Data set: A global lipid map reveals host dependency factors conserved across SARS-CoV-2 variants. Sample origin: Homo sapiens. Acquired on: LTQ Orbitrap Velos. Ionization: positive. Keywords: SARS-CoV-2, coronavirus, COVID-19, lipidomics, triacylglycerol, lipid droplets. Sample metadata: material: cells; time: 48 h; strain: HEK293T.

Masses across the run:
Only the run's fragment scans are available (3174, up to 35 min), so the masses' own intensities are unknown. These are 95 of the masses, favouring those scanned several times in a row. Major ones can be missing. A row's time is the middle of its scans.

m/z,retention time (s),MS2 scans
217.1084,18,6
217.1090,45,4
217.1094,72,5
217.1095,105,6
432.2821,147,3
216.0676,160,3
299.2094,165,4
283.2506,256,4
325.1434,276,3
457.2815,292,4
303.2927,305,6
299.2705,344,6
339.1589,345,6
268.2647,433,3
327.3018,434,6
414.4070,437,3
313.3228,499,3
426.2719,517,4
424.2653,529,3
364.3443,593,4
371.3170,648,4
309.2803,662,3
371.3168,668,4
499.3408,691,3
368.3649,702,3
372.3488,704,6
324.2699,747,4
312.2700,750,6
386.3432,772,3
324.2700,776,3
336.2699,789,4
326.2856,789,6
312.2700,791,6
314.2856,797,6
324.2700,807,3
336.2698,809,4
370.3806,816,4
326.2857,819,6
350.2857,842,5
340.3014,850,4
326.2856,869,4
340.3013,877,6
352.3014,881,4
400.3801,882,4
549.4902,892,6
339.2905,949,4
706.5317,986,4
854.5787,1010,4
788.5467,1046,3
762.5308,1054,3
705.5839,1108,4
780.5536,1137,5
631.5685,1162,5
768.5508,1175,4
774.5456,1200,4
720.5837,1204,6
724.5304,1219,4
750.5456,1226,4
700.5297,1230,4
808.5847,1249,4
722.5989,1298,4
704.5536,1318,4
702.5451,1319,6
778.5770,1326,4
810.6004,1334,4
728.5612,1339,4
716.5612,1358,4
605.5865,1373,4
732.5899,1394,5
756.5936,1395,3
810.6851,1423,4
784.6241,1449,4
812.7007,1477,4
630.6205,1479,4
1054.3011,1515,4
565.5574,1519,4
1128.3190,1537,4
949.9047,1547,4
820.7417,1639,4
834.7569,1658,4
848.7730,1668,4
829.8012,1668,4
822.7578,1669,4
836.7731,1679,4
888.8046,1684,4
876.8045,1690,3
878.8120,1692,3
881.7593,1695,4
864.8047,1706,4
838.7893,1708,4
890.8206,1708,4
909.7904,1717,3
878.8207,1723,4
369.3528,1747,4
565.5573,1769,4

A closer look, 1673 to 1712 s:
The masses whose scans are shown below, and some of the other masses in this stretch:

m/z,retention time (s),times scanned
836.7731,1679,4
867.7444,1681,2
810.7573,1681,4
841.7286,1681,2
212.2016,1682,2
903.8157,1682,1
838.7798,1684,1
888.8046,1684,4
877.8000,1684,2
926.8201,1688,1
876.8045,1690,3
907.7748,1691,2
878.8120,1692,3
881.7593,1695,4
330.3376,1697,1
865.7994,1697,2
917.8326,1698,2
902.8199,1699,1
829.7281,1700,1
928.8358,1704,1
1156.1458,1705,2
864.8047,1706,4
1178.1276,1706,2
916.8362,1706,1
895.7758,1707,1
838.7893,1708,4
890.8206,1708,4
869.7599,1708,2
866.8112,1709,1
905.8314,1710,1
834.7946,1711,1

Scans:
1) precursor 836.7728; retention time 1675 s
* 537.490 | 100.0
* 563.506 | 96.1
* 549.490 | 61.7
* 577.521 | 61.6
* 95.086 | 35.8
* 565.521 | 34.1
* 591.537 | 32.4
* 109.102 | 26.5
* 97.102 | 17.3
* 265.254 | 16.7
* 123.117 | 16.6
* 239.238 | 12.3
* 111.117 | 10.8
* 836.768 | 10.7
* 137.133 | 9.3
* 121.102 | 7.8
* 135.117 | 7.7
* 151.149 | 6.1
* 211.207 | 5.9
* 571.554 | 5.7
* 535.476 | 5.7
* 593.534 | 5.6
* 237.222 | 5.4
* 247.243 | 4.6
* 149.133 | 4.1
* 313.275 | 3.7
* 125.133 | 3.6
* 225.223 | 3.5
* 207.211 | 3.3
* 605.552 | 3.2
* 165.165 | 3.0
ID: Level 3: TG 49:1 | C52H98O6 | [M+NH4]+.
Peak formulas, by exact mass: m/z 95.086 C7H11+; m/z 97.102 C7H13+; m/z 109.102 C8H13+; m/z 111.117 C8H15+; m/z 121.102 C9H13+; m/z 123.117 C9H15+; m/z 135.117 C10H15+; m/z 137.133 C10H17+; m/z 149.133 C11H17+; m/z 151.149 C11H19+; m/z 211.207 C14H27O+; m/z 237.222 C16H29O+; m/z 239.238 C16H31O+; m/z 247.243 C18H31+; m/z 265.254 C18H33O+; m/z 535.476 C34H63O4+; m/z 537.490 C34H65O4+; m/z 549.490 C35H65O4+; m/z 563.506 C36H67O4+; m/z 565.521 C36H69O4+; m/z 577.521 C37H69O4+; m/z 591.537 C38H71O4+; m/z 836.768 precursor

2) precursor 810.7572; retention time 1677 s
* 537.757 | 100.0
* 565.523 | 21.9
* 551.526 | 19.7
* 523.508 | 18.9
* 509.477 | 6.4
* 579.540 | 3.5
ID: The ion is C50H100NO6+. Some main peaks are unassigned, so the spectrum may be mixed.

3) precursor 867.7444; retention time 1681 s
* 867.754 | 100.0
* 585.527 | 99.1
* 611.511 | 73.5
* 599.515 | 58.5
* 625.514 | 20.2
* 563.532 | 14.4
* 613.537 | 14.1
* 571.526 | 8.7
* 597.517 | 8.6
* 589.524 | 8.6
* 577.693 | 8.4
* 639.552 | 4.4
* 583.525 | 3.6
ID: The ion is C54H100NaO6+. A better scan would help confirm this.

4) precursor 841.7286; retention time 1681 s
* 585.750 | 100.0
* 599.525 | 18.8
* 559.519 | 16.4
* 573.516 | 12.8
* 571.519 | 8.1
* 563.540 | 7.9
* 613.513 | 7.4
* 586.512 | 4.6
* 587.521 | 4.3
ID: Appears at about the same time as scan 1, and the two masses fit one molecule, C52H98O6, as [M+NH4]+ there and [M+Na]+ here. The ion is then C52H98NaO6+.

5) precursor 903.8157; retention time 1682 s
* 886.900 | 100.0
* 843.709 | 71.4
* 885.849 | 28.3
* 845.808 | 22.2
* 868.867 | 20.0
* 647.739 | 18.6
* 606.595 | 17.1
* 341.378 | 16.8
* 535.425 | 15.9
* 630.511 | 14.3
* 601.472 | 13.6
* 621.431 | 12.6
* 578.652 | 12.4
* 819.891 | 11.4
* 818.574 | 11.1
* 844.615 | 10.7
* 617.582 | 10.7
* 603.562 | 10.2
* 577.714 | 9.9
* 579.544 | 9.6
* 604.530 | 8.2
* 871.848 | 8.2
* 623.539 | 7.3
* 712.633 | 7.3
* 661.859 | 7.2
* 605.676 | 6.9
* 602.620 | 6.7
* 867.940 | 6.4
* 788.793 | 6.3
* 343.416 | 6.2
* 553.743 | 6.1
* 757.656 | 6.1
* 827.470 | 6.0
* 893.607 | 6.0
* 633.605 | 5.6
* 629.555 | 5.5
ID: Best ion formula, uncertain: C56H107N2O6+. Another ion of the same compound would help confirm this.

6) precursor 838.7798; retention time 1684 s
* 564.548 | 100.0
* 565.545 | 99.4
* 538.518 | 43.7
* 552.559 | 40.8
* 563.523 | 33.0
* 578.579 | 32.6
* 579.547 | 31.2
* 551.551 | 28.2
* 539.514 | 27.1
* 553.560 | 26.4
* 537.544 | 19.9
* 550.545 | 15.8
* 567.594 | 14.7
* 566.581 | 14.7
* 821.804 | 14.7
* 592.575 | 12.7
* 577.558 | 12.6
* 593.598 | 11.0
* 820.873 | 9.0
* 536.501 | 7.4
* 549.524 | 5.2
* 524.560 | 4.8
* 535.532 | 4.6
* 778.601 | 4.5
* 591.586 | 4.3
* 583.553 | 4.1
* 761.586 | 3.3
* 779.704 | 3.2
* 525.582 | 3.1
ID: Best ion formula, uncertain: C52H102NO6+. The selected precursor is its M+2 isotope peak.

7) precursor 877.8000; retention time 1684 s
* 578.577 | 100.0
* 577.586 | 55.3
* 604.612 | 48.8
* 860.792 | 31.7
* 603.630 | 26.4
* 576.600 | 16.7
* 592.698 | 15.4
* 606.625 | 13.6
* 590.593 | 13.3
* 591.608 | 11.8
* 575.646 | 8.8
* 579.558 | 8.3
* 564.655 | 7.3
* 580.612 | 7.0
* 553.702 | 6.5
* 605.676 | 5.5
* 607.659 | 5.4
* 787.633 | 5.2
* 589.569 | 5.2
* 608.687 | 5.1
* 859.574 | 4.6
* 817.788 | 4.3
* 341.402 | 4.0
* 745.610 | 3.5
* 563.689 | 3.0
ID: Best ion formula, uncertain: C54H105N2O6+. A better scan would help confirm this.

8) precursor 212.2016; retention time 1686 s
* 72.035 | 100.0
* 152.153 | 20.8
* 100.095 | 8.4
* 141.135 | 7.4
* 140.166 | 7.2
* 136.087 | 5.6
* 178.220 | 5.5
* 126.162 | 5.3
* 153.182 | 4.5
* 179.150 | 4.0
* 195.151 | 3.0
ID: Best ion formula, uncertain: C13H26NO+. Some main peaks are unassigned, so the spectrum may be mixed.

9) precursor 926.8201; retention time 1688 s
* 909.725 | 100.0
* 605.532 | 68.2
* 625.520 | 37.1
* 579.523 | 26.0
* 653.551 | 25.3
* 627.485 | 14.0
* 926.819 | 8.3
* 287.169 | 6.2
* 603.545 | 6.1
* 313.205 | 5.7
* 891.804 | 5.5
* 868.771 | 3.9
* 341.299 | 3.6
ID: The ion is C59H108NO6+.

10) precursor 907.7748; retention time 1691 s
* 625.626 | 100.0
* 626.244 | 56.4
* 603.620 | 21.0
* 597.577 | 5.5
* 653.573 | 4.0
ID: C57H104NaO6+; most likely C57H104O6 as [M+Na]+. No structure assigned. Estimated probability 0.91. Likely class: Glycerolipids. A better scan would help confirm this.
Peak formulas, by exact mass: m/z 625.626 C42H82NaO+

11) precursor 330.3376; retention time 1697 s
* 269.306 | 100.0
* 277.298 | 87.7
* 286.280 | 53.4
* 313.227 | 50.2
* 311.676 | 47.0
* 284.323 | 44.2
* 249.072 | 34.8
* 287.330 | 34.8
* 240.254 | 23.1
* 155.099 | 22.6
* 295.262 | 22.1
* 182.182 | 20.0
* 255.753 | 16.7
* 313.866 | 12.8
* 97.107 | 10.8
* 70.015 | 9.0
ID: Best ion formula, uncertain: C20H44NO2+. Some main peaks are unassigned, so the spectrum may be mixed.

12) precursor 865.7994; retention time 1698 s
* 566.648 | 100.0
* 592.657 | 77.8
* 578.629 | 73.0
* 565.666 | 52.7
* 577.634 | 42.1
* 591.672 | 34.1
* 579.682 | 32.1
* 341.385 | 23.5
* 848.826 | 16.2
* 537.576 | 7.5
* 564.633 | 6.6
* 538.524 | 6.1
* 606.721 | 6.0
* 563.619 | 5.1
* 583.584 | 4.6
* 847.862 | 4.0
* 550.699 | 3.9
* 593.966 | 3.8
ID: Best ion formula, uncertain: C53H105N2O6+. A better scan would help confirm this.

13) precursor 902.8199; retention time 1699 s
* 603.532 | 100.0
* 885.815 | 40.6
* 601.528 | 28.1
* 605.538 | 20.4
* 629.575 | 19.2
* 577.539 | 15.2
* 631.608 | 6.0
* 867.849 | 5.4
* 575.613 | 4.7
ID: The ion is C57H108NO6+.

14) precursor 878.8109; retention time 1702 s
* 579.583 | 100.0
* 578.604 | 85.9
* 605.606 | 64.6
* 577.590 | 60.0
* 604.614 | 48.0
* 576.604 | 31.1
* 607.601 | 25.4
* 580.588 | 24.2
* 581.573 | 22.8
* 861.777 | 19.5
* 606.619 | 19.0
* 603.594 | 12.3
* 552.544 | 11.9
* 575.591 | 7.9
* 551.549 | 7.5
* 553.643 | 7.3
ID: The ion is C55H106NO6+. The selected precursor is its M+2 isotope peak.

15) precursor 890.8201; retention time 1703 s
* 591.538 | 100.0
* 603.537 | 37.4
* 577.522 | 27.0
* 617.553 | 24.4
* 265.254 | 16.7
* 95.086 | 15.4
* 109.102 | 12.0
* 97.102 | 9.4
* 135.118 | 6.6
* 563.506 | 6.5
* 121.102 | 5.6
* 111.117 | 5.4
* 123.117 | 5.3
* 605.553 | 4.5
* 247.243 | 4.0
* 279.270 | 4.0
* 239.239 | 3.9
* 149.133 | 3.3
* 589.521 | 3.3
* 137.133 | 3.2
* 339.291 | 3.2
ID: Level 3: TG 53:2 | C56H104O6 | [M+NH4]+.
Peak formulas, by exact mass: m/z 95.086 C7H11+; m/z 97.102 C7H13+; m/z 109.102 C8H13+; m/z 111.117 C8H15+; m/z 121.102 C9H13+; m/z 123.117 C9H15+; m/z 135.118 C10H15+; m/z 247.243 C18H31+; m/z 265.254 C18H33O+; m/z 279.270 C19H35O+; m/z 563.506 C36H67O4+; m/z 577.522 C37H69O4+; m/z 591.538 C38H71O4+; m/z 603.537 C39H71O4+; m/z 605.553 C39H73O4+; m/z 617.553 C40H73O4+

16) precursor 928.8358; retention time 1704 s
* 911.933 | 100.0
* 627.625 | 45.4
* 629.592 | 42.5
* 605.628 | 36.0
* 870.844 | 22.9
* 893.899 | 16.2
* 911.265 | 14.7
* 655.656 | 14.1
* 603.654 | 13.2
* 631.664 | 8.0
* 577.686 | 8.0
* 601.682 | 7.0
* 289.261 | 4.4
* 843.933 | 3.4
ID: Best ion formula, uncertain: C59H110NO6+.

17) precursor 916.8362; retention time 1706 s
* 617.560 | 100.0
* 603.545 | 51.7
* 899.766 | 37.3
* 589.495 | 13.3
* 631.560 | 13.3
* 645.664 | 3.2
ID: The ion is C58H110NO6+. Estimated probability 0.98. Likely class: Glycerolipids. A better scan would help confirm this.

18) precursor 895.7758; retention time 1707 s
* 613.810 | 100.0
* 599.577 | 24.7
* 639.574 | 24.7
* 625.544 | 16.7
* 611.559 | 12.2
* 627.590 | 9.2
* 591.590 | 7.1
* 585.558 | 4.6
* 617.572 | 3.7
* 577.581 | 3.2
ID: Elutes with scan 15, and together they fit one molecule, C56H104O6, as [M+NH4]+ there and [M+Na]+ here. So this ion is probably C56H104NaO6+.

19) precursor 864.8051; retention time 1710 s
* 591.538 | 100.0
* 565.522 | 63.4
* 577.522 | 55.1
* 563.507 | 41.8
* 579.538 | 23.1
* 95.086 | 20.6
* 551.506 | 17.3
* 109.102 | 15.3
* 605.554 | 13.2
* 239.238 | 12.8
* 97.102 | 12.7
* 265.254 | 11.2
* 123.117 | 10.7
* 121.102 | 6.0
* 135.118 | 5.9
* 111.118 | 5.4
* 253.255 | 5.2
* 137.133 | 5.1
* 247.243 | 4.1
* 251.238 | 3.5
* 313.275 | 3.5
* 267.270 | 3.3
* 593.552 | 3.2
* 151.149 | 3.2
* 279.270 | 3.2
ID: [M+NH4]+ of TG 51:1, C54H102O6 (rule-based lipid annotation). Sum composition; the individual chains are not resolved.
Peak formulas, by exact mass: m/z 95.086 C7H11+; m/z 97.102 C7H13+; m/z 109.102 C8H13+; m/z 111.118 C8H15+; m/z 121.102 C9H13+; m/z 123.117 C9H15+; m/z 135.118 C10H15+; m/z 137.133 C10H17+; m/z 239.238 C16H31O+; m/z 247.243 C18H31+; m/z 253.255 C17H33O+; m/z 265.254 C18H33O+; m/z 551.506 C35H67O4+; m/z 563.507 C36H67O4+; m/z 565.522 C36H69O4+; m/z 577.522 C37H69O4+; m/z 579.538 C37H71O4+; m/z 591.538 C38H71O4+; m/z 605.554 C39H73O4+

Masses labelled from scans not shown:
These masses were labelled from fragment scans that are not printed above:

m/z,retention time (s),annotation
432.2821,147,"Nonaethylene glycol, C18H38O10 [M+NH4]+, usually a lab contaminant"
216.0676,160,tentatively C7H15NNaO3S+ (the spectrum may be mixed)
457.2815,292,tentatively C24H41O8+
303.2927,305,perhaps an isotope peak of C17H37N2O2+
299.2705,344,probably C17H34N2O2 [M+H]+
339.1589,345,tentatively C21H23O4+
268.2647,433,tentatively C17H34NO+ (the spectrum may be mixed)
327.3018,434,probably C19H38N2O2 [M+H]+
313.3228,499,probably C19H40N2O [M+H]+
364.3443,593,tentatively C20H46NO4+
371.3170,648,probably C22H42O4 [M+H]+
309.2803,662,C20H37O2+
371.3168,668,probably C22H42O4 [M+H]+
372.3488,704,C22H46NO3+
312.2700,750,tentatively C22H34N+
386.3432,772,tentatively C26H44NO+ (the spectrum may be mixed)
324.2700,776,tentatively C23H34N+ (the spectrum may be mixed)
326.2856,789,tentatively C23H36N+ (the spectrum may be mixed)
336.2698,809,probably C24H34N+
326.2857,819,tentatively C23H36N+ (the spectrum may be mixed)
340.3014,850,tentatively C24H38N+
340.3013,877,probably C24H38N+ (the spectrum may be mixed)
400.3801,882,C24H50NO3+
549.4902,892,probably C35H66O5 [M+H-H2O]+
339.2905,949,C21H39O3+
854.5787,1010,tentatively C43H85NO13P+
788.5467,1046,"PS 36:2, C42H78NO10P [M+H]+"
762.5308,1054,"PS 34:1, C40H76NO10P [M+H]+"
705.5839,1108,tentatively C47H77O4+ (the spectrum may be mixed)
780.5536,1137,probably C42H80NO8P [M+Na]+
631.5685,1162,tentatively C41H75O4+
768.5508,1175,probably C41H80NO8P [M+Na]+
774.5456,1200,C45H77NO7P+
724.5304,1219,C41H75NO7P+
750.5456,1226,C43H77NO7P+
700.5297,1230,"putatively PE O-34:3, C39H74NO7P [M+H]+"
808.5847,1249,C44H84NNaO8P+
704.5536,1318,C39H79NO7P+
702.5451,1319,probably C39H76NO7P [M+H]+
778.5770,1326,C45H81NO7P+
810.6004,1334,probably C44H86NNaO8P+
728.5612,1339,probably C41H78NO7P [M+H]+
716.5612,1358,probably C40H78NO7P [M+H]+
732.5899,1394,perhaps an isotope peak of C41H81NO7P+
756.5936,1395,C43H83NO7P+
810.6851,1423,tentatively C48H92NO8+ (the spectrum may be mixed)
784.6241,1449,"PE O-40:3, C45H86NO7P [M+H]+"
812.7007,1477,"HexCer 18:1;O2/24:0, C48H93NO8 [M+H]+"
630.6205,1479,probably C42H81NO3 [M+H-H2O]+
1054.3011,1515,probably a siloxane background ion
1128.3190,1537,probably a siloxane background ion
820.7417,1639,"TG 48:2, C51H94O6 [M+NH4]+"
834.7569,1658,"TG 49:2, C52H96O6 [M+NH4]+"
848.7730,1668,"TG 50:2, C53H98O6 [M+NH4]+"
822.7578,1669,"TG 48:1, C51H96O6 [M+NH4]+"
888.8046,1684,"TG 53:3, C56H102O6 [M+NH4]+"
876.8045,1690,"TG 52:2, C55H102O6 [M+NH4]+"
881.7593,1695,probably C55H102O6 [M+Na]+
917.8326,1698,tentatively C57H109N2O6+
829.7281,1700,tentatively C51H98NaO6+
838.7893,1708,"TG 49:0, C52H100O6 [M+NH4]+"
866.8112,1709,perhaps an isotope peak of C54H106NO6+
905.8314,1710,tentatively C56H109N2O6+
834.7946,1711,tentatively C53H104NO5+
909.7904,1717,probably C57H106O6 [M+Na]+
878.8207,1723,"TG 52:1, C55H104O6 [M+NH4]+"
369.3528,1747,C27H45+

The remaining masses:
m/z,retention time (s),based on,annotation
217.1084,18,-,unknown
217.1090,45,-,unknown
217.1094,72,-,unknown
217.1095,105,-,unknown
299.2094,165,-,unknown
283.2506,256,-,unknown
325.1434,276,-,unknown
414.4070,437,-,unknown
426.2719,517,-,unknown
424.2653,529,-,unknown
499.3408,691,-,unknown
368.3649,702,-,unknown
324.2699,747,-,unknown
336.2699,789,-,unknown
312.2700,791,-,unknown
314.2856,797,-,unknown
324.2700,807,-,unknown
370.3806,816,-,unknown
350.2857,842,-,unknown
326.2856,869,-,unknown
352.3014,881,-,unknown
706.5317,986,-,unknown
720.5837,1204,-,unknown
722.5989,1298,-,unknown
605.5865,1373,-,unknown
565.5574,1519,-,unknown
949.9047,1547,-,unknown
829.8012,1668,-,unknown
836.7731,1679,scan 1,"TG 49:1, C52H98O6 [M+NH4]+"
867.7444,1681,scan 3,probably C54H100NaO6+
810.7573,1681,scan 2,probably C50H100NO6+ (the spectrum may be mixed)
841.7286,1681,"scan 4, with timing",probably [M+Na]+ of the molecule that gives 836.7731 (TG 49:1)
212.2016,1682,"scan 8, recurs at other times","tentatively C13H26NO+ (the spectrum may be mixed) (perhaps background, or a peak's tail)"
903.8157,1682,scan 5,tentatively C56H107N2O6+
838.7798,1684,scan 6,perhaps an isotope peak of C52H102NO6+
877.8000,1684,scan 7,tentatively C54H105N2O6+
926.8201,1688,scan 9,probably C59H108NO6+
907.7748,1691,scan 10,probably C57H104O6 [M+Na]+
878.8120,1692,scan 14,perhaps an isotope peak of C55H106NO6+
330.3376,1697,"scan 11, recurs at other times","tentatively C20H44NO2+ (the spectrum may be mixed) (perhaps background, or a peak's tail)"
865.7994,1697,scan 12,tentatively C53H105N2O6+
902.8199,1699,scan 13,probably C57H108NO6+
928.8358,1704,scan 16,tentatively C59H110NO6+
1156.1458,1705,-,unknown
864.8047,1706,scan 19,"TG 51:1, C54H102O6 [M+NH4]+"
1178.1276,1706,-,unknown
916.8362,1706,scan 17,probably C58H110NO6+
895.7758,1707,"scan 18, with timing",probably [M+Na]+ of the molecule that gives 890.8206 (TG 53:2)
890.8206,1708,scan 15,"TG 53:2, C56H104O6 [M+NH4]+"
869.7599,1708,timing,probably [M+Na]+ of the molecule that gives 864.8047 (TG 51:1)
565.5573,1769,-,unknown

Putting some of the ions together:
- At 1679 s, 2 masses probably come from one molecule, TG 49:1 (C52H98O6): 836.7731 [M+NH4]+ and 841.7286 [M+Na]+.
- At 1706 s, 2 masses probably come from one molecule, TG 51:1 (C54H102O6): 864.8047 [M+NH4]+ and 869.7599 [M+Na]+.
- At 1708 s, 2 masses probably come from one molecule, TG 53:2 (C56H104O6): 890.8206 [M+NH4]+ and 895.7758 [M+Na]+.